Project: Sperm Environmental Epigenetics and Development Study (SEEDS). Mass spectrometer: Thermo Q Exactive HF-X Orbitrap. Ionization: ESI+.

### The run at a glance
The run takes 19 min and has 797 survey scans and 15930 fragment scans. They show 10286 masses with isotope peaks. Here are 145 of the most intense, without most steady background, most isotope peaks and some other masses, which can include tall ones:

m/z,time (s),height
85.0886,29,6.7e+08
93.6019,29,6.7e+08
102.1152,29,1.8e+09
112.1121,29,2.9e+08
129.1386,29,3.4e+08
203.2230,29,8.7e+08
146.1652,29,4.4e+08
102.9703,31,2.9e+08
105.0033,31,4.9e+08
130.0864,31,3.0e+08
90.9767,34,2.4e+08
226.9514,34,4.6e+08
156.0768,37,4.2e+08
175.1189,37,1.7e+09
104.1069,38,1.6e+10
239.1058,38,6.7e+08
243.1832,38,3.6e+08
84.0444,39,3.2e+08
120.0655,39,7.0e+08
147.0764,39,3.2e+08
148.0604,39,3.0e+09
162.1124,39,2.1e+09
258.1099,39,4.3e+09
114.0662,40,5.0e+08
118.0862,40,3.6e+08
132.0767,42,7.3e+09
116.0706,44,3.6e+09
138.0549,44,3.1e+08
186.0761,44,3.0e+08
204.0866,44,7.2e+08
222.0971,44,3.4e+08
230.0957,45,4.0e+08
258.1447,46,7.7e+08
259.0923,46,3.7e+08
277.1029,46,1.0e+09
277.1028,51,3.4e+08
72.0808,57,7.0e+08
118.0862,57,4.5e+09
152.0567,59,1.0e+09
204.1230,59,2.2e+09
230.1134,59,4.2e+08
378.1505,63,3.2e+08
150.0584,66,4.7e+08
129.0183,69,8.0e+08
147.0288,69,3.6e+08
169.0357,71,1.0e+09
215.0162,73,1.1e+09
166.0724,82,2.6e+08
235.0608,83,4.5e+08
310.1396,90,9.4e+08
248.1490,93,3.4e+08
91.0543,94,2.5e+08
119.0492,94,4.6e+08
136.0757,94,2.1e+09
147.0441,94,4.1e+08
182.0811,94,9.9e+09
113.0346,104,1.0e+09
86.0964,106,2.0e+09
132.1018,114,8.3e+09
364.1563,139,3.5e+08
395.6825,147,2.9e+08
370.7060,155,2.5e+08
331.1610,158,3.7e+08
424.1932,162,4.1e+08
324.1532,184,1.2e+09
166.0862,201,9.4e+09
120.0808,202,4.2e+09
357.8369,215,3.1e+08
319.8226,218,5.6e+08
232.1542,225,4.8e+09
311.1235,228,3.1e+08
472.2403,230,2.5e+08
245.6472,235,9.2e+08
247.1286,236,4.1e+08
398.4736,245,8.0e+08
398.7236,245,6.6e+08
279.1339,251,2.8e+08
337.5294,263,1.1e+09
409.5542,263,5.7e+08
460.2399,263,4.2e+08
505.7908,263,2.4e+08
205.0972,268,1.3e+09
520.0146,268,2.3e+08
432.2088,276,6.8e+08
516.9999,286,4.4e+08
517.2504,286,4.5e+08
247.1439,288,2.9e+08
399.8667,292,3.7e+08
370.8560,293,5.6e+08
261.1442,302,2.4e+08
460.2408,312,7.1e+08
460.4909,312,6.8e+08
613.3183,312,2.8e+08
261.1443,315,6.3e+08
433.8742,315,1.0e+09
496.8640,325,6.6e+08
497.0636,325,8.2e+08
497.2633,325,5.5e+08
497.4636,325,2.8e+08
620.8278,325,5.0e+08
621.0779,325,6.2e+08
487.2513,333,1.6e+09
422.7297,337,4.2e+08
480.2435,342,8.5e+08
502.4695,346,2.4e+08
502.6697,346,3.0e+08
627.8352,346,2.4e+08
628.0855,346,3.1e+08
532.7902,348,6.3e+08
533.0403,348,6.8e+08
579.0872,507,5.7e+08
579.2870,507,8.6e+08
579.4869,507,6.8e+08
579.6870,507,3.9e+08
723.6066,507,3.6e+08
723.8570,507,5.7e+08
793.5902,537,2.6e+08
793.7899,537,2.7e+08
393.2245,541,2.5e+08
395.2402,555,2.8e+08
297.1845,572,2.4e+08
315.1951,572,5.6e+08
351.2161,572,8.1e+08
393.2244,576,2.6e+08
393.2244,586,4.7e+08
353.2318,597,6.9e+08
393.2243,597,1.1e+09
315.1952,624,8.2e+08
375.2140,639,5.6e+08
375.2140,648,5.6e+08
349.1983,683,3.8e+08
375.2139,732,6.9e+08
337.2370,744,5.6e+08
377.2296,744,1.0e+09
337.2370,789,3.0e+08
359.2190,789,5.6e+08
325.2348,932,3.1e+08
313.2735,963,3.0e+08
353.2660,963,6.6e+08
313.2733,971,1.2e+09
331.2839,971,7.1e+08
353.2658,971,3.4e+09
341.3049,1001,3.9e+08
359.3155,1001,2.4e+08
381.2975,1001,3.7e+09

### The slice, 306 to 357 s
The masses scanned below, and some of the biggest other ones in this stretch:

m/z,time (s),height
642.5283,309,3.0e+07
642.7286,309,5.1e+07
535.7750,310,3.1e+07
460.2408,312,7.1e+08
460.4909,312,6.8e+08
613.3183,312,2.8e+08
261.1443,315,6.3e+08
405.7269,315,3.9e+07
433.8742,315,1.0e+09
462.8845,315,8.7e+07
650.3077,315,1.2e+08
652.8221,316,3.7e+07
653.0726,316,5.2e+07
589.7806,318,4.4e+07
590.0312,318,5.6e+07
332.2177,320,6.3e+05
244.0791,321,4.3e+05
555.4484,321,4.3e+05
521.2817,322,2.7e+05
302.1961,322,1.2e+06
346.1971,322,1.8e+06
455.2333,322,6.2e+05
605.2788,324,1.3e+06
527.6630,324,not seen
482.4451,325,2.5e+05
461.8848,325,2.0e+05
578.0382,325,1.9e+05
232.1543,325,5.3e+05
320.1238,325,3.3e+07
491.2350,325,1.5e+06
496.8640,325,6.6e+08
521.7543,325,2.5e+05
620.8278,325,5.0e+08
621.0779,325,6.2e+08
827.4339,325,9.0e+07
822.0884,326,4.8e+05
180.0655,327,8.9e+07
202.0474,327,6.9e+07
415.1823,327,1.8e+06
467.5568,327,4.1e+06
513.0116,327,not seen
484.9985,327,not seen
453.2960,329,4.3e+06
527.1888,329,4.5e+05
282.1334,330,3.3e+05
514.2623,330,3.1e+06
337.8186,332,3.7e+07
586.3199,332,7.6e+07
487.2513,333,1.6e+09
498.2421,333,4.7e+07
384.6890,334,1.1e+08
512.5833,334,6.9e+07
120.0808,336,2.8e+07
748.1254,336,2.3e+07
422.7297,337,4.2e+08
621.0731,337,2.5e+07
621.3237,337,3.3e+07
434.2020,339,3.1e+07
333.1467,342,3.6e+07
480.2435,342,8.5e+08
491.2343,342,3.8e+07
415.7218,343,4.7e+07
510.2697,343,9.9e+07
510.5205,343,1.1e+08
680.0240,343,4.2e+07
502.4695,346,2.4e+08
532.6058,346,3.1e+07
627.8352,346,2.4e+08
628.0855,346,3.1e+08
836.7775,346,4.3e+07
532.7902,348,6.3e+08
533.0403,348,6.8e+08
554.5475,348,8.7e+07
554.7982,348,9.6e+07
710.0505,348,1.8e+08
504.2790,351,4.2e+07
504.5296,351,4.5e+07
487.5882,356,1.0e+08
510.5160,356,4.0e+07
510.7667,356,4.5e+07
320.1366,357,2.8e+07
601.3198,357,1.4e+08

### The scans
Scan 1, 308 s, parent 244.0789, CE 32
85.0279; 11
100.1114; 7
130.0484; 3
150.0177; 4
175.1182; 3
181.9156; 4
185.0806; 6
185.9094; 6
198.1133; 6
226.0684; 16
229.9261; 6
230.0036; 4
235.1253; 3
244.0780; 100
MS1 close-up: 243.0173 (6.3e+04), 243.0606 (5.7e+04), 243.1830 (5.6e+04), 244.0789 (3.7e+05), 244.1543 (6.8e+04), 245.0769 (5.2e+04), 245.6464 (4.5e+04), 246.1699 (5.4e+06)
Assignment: Ion formula probably C8H15NNaO6+.

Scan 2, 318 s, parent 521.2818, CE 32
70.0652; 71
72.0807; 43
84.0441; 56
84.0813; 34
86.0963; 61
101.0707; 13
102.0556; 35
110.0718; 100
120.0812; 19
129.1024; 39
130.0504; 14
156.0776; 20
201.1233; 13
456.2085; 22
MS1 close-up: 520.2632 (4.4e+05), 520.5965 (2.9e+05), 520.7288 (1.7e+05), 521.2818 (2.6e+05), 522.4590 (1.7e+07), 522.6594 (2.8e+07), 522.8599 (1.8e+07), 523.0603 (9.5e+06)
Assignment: Ion formula probably C22H41N4O10+. Another ion of the same compound would help confirm this. The spectrum may be mixed.
Assigned peaks:
  201.1233 C9H17N2O3+
  156.0776 C6H10N3O2+
  130.0504 C5H8NO3+
  129.1024 C6H13N2O+
  120.0812 C8H10N+
  110.0718 C5H8N3+
  102.0556 C4H8NO2+
  101.0707 C4H9N2O+
  86.0963 C5H12N+
  84.0813 C5H10N+
  84.0441 C4H6NO+
  72.0807 C4H10N+
  70.0652 C4H8N+

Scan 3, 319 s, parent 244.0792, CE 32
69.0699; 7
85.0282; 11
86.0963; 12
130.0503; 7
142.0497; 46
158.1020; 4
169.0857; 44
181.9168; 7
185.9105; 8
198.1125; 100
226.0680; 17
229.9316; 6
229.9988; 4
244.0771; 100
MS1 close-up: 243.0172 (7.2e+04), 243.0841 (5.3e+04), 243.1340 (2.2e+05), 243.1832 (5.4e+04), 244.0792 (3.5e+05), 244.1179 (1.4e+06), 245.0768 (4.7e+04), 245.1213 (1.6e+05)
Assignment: By mass alone: 130.0503 C5H8NO3+, 86.0963 C5H12N+, 85.0282 C4H5O2+. No formula scored well. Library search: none. The spectrum may be mixed.

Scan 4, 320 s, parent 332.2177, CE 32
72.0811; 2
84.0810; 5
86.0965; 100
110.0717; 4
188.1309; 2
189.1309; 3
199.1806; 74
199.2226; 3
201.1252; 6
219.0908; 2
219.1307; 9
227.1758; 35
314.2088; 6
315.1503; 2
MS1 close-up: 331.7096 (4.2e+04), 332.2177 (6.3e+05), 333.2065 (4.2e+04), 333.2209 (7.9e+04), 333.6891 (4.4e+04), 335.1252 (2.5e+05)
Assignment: Likely formula C15H29N3O5 ([M+H]+, ion C15H30N3O5+). Class: Polypeptides.
Assigned peaks:
  314.2088 C15H28N3O4+ loss of H2O
  227.1758 C12H23N2O2+
  199.1806 C11H23N2O+
  86.0965 C5H12N+
  84.0810 C5H10N+
Chance of each structure for C15H29N3O5 [M+H]+:
  Ile-Ile-Ser, CCC(C)C(N)C(=O)NC(C(=O)NC(CO)C(=O)O)C(C)CC, p=9%
  Ile-Leu-Ser, CCC(C)C(N)C(=O)NC(CC(C)C)C(=O)NC(CO)C(=O)O, p=8%
  Leu-Ile-Ser, CCC(C)C(NC(=O)C(N)CC(C)C)C(=O)NC(CO)C(=O)O, p=7%
  Leu-Leu-Ser, CC(C)CC(N)C(=O)NC(CC(C)C)C(=O)NC(CO)C(=O)O, p=5%
  not listed, p=71%

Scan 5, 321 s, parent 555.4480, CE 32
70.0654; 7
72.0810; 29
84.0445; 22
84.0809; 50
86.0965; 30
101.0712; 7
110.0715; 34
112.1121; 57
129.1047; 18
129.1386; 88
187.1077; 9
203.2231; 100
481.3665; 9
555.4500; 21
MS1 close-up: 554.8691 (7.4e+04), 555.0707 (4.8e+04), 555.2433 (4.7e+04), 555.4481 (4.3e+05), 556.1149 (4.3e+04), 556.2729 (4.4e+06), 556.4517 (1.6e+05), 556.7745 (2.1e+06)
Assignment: By mass alone: 129.1386 C7H17N2+, 112.1121 C7H14N+, 110.0715 C5H8N3+, 101.0712 C4H9N2O+, 86.0965 C5H12N+, 84.0809 C5H10N+, 84.0445 C4H6NO+, 72.0810 C4H10N+, 70.0654 C4H8N+. Candidate ion formulas, none certain: C30H59N4O5+ 0.45. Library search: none.

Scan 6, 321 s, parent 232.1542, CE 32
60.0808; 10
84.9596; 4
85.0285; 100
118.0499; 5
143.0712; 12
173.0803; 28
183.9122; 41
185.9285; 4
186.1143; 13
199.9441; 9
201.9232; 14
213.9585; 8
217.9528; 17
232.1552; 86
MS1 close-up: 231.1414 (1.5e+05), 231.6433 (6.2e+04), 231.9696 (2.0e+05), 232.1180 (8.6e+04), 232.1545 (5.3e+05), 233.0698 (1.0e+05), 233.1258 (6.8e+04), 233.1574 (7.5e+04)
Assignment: Level 3: CAR 4:0 | C11H21NO4 | [M+H]+.
Assigned peaks:
  232.1552 C11H22NO4+ precursor
  173.0803 C8H13O4+ loss of C3H9N
  143.0712 C7H11O3+ loss of C4H11NO
  118.0499 C4H8NO3+
  85.0285 C4H5O2+
  60.0808 C3H10N+

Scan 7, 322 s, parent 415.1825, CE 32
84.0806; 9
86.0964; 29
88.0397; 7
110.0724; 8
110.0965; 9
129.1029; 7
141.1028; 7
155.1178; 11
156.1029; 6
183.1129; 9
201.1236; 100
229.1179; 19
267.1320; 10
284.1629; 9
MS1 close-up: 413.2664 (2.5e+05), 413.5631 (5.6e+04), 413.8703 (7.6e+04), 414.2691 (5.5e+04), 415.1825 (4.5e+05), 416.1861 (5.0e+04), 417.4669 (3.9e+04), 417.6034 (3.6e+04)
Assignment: Ion formula probably C17H27N4O8+.
Assigned peaks:
  229.1179 C10H17N2O4+
  201.1236 C9H17N2O3+
  183.1129 C9H15N2O2+
  156.1029 C8H14NO2+
  155.1178 C8H15N2O+
  141.1028 C7H13N2O+
  129.1029 C6H13N2O+
  110.0965 C7H12N+
  88.0397 C3H6NO2+
  86.0964 C5H12N+
  84.0806 C5H10N+
Chance of each structure:
  CC(C)CC1NC(=O)C(CC(=O)O)NC(=O)C(C)NC(=O)C(CC(=O)O)NC1=O as [M+H]+ (in silico), p=5%
  CC(C)CC(NC(=O)C(N)CC(=O)O)C(=O)NC(CC(=O)O)C(=O)NC(C)C(=O)O as [M+H-H2O]+ (in silico), p=3%
  CC(C)CC1NC(=O)C(CC(=O)O)NC(=O)C(CC(=O)O)NC(=O)C(C)NC1=O as [M+H]+ (in silico), p=3%
  not listed, p=89%

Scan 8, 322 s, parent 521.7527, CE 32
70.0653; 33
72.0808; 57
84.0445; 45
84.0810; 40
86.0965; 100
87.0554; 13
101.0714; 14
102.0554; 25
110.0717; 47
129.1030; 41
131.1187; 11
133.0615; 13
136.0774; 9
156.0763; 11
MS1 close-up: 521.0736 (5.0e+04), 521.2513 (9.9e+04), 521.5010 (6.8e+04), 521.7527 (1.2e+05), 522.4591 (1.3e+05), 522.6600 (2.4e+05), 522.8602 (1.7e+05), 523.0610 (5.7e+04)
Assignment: By mass alone: 156.0763 C6H10N3O2+, 110.0717 C5H8N3+, 102.0554 C4H8NO2+, 101.0714 C4H9N2O+, 87.0554 C3H7N2O+, 86.0965 C5H12N+, 84.0810 C5H10N+, 84.0445 C4H6NO+, 72.0808 C4H10N+, 70.0653 C4H8N+. No formula scored well. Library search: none. The spectrum may be mixed.

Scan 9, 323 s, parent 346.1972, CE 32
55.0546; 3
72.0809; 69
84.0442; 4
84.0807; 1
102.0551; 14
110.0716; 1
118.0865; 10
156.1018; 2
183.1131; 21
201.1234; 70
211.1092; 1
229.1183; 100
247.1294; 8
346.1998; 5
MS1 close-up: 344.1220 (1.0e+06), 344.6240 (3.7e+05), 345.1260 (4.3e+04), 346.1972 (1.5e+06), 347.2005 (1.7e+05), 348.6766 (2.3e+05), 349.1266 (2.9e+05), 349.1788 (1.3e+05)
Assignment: Likely formula C15H27N3O6 ([M+H]+, ion C15H28N3O6+).
Assigned peaks:
  346.1998 C15H28N3O6+ precursor
  247.1294 C10H19N2O5+ loss of C5H9NO
  229.1183 C10H17N2O4+
  201.1234 C9H17N2O3+
  183.1131 C9H15N2O2+
  118.0865 C5H12NO2+
  102.0551 C4H8NO2+
  72.0809 C4H10N+
Chance of each structure for C15H27N3O6 [M+H]+:
  Val-Glu-Val, CC(C)C(N)C(=O)NC(CCC(=O)O)C(=O)NC(C(=O)O)C(C)C, p=28%
  Glu-Val-Val, CC(C)C(NC(=O)C(NC(=O)C(N)CCC(=O)O)C(C)C)C(=O)O, p=10%
  not listed, p=62%

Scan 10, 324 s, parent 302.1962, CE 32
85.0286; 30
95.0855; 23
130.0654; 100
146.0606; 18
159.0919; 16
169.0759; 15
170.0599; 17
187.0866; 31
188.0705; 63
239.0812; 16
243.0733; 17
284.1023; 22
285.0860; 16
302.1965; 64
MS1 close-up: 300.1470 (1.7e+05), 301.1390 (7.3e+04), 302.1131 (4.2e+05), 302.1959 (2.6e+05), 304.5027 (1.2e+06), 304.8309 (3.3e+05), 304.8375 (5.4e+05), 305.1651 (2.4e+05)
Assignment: Ion formula probably C15H28NO5+. The spectrum may be mixed.

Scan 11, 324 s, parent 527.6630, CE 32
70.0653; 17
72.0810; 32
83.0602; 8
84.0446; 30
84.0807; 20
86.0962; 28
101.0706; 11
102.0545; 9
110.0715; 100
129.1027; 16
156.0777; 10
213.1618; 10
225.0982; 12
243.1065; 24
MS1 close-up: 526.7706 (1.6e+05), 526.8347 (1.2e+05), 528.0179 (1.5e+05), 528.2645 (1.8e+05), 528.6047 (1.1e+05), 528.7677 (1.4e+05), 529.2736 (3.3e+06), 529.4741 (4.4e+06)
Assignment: By mass alone: 129.1027 C6H13N2O+, 110.0715 C5H8N3+, 102.0545 C4H8NO2+, 101.0706 C4H9N2O+, 86.0962 C5H12N+, 84.0807 C5H10N+, 84.0446 C4H6NO+, 83.0602 C4H7N2+, 72.0810 C4H10N+, 70.0653 C4H8N+. No formula scored well. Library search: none.

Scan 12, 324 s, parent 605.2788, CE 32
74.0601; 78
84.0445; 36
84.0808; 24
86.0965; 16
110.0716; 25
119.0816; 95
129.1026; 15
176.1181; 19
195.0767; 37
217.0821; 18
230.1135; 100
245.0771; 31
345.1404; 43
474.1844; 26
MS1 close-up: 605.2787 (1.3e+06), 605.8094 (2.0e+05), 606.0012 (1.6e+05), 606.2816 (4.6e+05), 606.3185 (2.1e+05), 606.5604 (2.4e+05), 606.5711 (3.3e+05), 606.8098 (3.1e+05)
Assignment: Likely formula C24H40N6O12 ([M+H]+, ion C24H41N6O12+). Class: Carboxylic acids and derivatives.
Assigned peaks:
  474.1844 C18H28N5O10+
  245.0771 C9H13N2O6+
  230.1135 C9H16N3O4+
  217.0821 C8H13N2O5+
  195.0767 C9H11N2O3+
  176.1181 C10H14N3+
  129.1026 C6H13N2O+
  119.0816 C4H11N2O2+
  110.0716 C5H8N3+
  86.0965 C5H12N+
  84.0808 C5H10N+
  84.0445 C4H6NO+
  74.0601 C3H8NO+

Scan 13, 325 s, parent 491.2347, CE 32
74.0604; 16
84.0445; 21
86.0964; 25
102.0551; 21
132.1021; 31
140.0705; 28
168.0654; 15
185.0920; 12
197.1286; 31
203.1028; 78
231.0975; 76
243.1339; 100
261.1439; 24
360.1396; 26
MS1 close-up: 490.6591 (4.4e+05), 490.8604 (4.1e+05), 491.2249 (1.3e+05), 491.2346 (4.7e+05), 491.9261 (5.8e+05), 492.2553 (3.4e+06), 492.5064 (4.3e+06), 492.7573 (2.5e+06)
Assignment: Likely formula C20H34N4O10 ([M+H]+, ion C20H35N4O10+). Class: Polypeptides.
Assigned peaks:
  360.1396 C14H22N3O8+
  261.1439 C11H21N2O5+
  243.1339 C11H19N2O4+
  231.0975 C9H15N2O5+
  203.1028 C8H15N2O4+
  197.1286 C10H17N2O2+
  185.0920 C8H13N2O3+
  168.0654 C8H10NO3+
  140.0705 C7H10NO2+
  132.1021 C6H14NO2+
  102.0551 C4H8NO2+
  86.0964 C5H12N+
  84.0445 C4H6NO+
  74.0604 C3H8NO+
Chance of each structure for C20H34N4O10 [M+H]+:
  CC(C)CC(NC(=O)C(CCC(=O)O)NC(=O)C(CCC(=O)O)NC(=O)C(N)C(C)O)C(=O)O (in silico), p=9%
  CCC(C)C(NC(=O)C(CCC(=O)O)NC(=O)C(CCC(=O)O)NC(=O)C(N)C(C)O)C(=O)O (in silico), p=3%
  not listed, p=88%

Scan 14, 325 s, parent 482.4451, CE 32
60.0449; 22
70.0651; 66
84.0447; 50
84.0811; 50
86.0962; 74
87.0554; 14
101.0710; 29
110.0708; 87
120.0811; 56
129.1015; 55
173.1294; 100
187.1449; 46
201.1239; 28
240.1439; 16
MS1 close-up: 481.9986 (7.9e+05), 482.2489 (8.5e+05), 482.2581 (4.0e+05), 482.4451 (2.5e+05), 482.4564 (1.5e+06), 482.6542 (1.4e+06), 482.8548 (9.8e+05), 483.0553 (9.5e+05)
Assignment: By mass alone: 120.0811 C8H10N+, 110.0708 C5H8N3+, 101.0710 C4H9N2O+, 87.0554 C3H7N2O+, 86.0962 C5H12N+, 84.0811 C5H10N+, 84.0447 C4H6NO+, 70.0651 C4H8N+, 60.0449 C2H6NO+. No formula scored well. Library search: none. The spectrum may be mixed.

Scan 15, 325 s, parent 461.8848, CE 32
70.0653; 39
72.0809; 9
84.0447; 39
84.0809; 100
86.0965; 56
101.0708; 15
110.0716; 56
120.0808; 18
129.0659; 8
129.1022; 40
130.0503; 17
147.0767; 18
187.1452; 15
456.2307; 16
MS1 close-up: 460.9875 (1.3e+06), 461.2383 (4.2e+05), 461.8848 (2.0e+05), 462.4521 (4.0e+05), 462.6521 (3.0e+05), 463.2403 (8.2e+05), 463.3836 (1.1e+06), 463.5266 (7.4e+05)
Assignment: By mass alone: 147.0767 C5H11N2O3+, 130.0503 C5H8NO3+, 129.1022 C6H13N2O+, 129.0659 C5H9N2O2+, 120.0808 C8H10N+, 110.0716 C5H8N3+, 101.0708 C4H9N2O+, 86.0965 C5H12N+, 84.0809 C5H10N+, 84.0447 C4H6NO+, 72.0809 C4H10N+, 70.0653 C4H8N+. No formula scored well. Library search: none. The spectrum may be mixed.

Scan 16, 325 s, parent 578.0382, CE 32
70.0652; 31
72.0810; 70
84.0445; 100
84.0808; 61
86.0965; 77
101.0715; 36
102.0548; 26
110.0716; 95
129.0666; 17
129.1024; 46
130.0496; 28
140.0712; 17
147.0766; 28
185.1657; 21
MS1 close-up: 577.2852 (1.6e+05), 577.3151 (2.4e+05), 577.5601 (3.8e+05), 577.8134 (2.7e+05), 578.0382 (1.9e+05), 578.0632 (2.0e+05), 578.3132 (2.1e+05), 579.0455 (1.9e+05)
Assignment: By mass alone: 147.0766 C5H11N2O3+, 140.0712 C7H10NO2+, 130.0496 C5H8NO3+, 129.1024 C6H13N2O+, 110.0716 C5H8N3+, 102.0548 C4H8NO2+, 101.0715 C4H9N2O+, 86.0965 C5H12N+, 84.0808 C5H10N+, 84.0445 C4H6NO+, 72.0810 C4H10N+, 70.0652 C4H8N+. No formula scored well. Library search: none. The spectrum may be mixed.

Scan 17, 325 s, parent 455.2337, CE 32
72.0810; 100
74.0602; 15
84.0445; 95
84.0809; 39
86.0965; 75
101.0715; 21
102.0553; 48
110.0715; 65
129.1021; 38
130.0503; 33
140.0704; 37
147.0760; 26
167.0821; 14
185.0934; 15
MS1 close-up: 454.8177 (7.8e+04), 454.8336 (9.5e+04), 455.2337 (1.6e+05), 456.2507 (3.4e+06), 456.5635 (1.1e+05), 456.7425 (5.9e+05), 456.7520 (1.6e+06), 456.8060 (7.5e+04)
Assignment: By mass alone: 167.0821 C8H11N2O2+, 147.0760 C5H11N2O3+, 140.0704 C7H10NO2+, 130.0503 C5H8NO3+, 129.1021 C6H13N2O+, 110.0715 C5H8N3+, 102.0553 C4H8NO2+, 101.0715 C4H9N2O+, 86.0965 C5H12N+, 84.0809 C5H10N+, 84.0445 C4H6NO+, 74.0602 C3H8NO+, 72.0810 C4H10N+. No formula scored well. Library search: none. The spectrum may be mixed.

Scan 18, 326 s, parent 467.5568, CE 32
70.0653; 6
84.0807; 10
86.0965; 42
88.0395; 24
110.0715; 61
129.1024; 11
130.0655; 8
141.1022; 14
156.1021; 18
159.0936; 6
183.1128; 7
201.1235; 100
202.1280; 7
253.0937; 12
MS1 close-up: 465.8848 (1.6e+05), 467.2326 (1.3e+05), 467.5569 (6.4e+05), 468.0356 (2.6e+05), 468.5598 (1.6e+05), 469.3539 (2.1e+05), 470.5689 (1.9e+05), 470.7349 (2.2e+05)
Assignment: By mass alone: 156.1021 C8H14NO2+, 141.1022 C7H13N2O+, 130.0655 C9H8N+, 129.1024 C6H13N2O+, 110.0715 C5H8N3+, 88.0395 C3H6NO2+, 86.0965 C5H12N+, 84.0807 C5H10N+, 70.0653 C4H8N+. No formula scored well. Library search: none.

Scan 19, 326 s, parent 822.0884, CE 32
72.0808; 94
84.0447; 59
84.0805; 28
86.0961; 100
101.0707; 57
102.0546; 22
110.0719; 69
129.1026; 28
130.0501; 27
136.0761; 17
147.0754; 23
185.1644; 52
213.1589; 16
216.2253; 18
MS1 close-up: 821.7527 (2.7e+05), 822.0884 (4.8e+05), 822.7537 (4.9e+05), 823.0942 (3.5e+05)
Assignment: By mass alone: 136.0761 C8H10NO+, 130.0501 C5H8NO3+, 129.1026 C6H13N2O+, 102.0546 C4H8NO2+, 101.0707 C4H9N2O+, 86.0961 C5H12N+, 84.0805 C5H10N+, 84.0447 C4H6NO+, 72.0808 C4H10N+. No formula scored well. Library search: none. The spectrum may be mixed.

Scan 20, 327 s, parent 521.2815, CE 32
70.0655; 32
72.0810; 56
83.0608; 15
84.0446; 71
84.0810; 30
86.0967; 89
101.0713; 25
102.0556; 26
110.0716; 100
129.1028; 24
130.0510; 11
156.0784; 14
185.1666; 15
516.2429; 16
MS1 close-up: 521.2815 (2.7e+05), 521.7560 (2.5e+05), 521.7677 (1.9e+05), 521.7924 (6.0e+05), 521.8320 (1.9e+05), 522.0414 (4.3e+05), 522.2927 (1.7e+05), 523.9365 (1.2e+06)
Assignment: [2M+H]+ of C11H20N2O5; a weak lead is gamma-Glutamylleucine, CC(C)CC(NC(=O)CCC(N)C(=O)O)C(=O)O or something close to it. Class: Carboxylic acids and derivatives. Another ion of the same compound would help confirm this. The spectrum may be mixed.
Assigned peaks:
  129.1028 C6H13N2O+
  110.0716 C5H8N3+
  102.0556 C4H8NO2+
  101.0713 C4H9N2O+
  86.0967 C5H12N+
  84.0810 C5H10N+
  84.0446 C4H6NO+
  83.0608 C4H7N2+
  72.0810 C4H10N+
  70.0655 C4H8N+

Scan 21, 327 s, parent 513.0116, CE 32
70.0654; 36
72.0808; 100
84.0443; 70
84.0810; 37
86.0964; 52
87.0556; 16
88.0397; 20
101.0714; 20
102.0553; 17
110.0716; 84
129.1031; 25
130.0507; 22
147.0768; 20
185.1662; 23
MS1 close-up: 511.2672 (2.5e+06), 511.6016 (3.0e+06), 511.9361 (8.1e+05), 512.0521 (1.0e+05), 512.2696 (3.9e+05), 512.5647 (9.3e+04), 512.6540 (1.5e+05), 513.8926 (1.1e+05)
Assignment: By mass alone: 147.0768 C5H11N2O3+, 110.0716 C5H8N3+, 102.0553 C4H8NO2+, 101.0714 C4H9N2O+, 88.0397 C3H6NO2+, 87.0556 C3H7N2O+, 86.0964 C5H12N+, 84.0810 C5H10N+, 84.0443 C4H6NO+, 72.0808 C4H10N+, 70.0654 C4H8N+. Candidate ion formulas, none certain: C11H15N4NaO16P+ 0.45. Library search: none.

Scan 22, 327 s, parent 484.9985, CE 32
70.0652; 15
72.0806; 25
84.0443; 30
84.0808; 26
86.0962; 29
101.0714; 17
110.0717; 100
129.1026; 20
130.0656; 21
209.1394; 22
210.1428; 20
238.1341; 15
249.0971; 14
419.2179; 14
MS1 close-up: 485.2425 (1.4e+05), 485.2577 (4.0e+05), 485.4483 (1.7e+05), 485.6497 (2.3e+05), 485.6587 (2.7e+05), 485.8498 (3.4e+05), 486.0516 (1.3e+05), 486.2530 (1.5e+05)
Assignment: By mass alone: 130.0656 C9H8N+, 129.1026 C6H13N2O+, 110.0717 C5H8N3+, 101.0714 C4H9N2O+, 86.0962 C5H12N+, 84.0808 C5H10N+, 84.0443 C4H6NO+, 72.0806 C4H10N+, 70.0652 C4H8N+. No formula scored well. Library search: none.

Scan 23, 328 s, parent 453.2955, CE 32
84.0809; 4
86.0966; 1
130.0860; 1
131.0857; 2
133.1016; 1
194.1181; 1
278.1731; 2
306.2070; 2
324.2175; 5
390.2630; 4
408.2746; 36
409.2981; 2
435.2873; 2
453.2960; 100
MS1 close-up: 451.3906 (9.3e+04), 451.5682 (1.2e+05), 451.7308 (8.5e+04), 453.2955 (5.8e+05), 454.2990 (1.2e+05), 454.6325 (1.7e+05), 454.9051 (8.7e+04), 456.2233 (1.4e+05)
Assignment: Formula C24H40N2O6 ([M+H]+), rings plus double bonds: 6. No structure assigned.
Assigned peaks:
  453.2960 C24H41N2O6+ precursor
  435.2873 C24H39N2O5+ loss of H2O
  408.2746 C23H38NO5+ loss of CH3NO
  390.2630 C23H36NO4+ loss of CH5NO2
  324.2175 C18H30NO4+
  306.2070 C18H28NO3+
  131.0857 C10H11+
  86.0966 C5H12N+
  84.0809 C5H10N+

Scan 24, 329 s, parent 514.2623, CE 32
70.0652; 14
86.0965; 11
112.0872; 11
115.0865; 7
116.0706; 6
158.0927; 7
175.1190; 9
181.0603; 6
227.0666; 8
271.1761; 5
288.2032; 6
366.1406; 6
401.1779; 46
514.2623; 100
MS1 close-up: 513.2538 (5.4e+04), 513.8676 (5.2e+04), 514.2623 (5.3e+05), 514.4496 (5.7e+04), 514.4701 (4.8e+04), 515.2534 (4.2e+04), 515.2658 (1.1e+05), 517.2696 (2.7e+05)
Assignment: The ion is C21H36N7O8+. Another ion of the same compound would help confirm this.
Assigned peaks:
  514.2623 C21H36N7O8+ precursor
  401.1779 C15H25N6O7+
  366.1406 C15H20N5O6+
  288.2032 C12H26N5O3+
  271.1761 C12H23N4O3+
  227.0666 C9H11N2O5+
  181.0603 C8H9N2O3+
  175.1190 C6H15N4O2+
  158.0927 C6H12N3O2+
  116.0706 C5H10NO2+
  115.0865 C5H11N2O+
  112.0872 C5H10N3+
  86.0965 C5H12N+
  70.0652 C4H8N+

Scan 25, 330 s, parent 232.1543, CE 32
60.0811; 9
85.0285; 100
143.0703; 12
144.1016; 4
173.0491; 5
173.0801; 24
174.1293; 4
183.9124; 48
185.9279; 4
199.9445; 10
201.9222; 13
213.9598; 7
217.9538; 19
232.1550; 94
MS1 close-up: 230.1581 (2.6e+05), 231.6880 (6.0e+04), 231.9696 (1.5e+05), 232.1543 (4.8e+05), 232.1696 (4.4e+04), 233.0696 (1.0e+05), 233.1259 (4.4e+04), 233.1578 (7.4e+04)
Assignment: Level 3: CAR 4:0 | C11H21NO4 | [M+H]+.
Assigned peaks:
  232.1550 C11H22NO4+ precursor
  173.0801 C8H13O4+ loss of C3H9N
  143.0703 C7H11O3+ loss of C4H11NO
  85.0285 C4H5O2+
  60.0811 C3H10N+

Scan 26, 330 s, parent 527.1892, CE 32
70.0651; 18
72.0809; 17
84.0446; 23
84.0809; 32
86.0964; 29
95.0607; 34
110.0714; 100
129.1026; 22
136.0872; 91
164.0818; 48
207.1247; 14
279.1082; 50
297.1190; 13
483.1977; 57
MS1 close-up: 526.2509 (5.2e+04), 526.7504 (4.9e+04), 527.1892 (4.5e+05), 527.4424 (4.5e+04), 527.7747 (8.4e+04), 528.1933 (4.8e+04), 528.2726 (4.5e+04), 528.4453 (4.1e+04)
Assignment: By mass alone: 136.0872 C7H10N3+, 129.1026 C6H13N2O+, 110.0714 C5H8N3+, 95.0607 C5H7N2+, 86.0964 C5H12N+, 84.0809 C5H10N+, 84.0446 C4H6NO+, 72.0809 C4H10N+, 70.0651 C4H8N+. No formula scored well. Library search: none.

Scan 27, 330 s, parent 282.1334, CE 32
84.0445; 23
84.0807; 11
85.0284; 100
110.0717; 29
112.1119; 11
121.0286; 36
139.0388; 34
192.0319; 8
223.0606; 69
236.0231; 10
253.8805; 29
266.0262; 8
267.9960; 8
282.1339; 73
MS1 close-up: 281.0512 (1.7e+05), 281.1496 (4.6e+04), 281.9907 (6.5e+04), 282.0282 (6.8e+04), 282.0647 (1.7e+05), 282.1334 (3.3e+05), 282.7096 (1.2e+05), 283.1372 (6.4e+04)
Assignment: The ion is C14H20NO5+.
Assigned peaks:
  282.1339 C14H20NO5+ precursor
  223.0606 C11H11O5+ loss of C3H9N
  139.0388 C7H7O3+
  121.0286 C7H5O2+
  112.1119 C7H14N+
  85.0284 C4H5O2+
  84.0807 C5H10N+
  84.0445 C4H6NO+
Chance of each structure:
  C[N+](C)(C)CC(CC(=O)[O-])OC(=O)c1ccc(O)cc1 as [M]+ (in silico), p=14%
  C[N+](C)(C)C(COC(=O)c1ccc(O)cc1)CC(=O)[O-] as [M]+, p=4%
  [3-carboxy-2-(2-hydroxybenzoyl)oxypropyl]-trimethylazanium, C[N+](C)(C)CC(CC(=O)[O-])OC(=O)c1ccccc1O as [M+H]+ (in silico), p=4%
  C[N+](C)(C)CC(O)CC(=O)Oc1cccc(C(=O)O)c1 as [M]+ (in silico), p=3%
  not listed, p=75%

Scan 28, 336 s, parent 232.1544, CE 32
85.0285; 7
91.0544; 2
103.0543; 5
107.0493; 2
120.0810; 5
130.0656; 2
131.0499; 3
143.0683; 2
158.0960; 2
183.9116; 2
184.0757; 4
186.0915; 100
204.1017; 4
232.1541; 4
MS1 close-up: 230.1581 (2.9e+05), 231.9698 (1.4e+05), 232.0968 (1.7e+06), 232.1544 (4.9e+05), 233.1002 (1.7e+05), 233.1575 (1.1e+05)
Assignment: The ion is C11H22NO4+. This scan alone may not settle the call. Some main peaks are unassigned, so the spectrum may be mixed. The spectrum may be mixed.

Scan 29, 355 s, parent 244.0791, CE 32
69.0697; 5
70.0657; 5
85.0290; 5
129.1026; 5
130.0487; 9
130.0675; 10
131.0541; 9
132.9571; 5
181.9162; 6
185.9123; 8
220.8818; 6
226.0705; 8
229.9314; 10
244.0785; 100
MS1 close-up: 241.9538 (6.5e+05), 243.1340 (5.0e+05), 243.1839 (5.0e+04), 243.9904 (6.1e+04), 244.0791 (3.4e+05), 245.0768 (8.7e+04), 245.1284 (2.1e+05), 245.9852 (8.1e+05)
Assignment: Ion formula probably C8H15NNaO6+. This scan alone may not settle the call.

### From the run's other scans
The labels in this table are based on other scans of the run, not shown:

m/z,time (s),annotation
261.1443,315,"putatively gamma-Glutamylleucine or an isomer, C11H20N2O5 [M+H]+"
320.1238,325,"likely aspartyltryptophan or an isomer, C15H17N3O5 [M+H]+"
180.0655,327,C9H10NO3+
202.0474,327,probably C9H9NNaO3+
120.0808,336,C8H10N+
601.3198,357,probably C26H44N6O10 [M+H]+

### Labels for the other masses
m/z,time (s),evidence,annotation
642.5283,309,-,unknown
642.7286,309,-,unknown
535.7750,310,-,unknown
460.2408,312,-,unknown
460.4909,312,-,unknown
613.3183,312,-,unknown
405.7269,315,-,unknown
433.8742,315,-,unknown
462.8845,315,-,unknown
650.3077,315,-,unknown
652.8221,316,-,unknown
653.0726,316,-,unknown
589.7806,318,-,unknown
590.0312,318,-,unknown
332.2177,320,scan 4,probably C15H29N3O5 [M+H]+
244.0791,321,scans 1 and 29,tentatively C8H15NNaO6+
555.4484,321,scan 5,unknown
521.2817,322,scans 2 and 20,"tentatively gamma-Glutamylleucine or an isomer, C11H20N2O5 [2M+H]+ (the spectrum may be mixed)"
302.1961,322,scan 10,tentatively C15H28NO5+ (the spectrum may be mixed)
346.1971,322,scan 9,probably C15H27N3O6 [M+H]+
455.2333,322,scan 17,unknown
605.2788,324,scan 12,probably C24H40N6O12 [M+H]+
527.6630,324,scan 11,unknown
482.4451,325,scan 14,unknown
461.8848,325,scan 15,unknown
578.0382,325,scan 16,unknown
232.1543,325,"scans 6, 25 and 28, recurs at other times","CAR 4:0, C11H21NO4 [M+H]+ (perhaps background, or a peak's tail)"
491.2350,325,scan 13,probably C20H34N4O10 [M+H]+
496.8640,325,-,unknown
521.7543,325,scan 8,unknown
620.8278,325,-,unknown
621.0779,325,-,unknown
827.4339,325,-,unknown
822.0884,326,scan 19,unknown
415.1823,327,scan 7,tentatively C17H27N4O8+
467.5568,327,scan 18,unknown
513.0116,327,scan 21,unknown
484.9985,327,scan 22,unknown
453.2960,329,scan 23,probably C24H40N2O6 [M+H]+
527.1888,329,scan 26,unknown
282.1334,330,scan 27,C14H20NO5+
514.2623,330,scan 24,probably C21H36N7O8+
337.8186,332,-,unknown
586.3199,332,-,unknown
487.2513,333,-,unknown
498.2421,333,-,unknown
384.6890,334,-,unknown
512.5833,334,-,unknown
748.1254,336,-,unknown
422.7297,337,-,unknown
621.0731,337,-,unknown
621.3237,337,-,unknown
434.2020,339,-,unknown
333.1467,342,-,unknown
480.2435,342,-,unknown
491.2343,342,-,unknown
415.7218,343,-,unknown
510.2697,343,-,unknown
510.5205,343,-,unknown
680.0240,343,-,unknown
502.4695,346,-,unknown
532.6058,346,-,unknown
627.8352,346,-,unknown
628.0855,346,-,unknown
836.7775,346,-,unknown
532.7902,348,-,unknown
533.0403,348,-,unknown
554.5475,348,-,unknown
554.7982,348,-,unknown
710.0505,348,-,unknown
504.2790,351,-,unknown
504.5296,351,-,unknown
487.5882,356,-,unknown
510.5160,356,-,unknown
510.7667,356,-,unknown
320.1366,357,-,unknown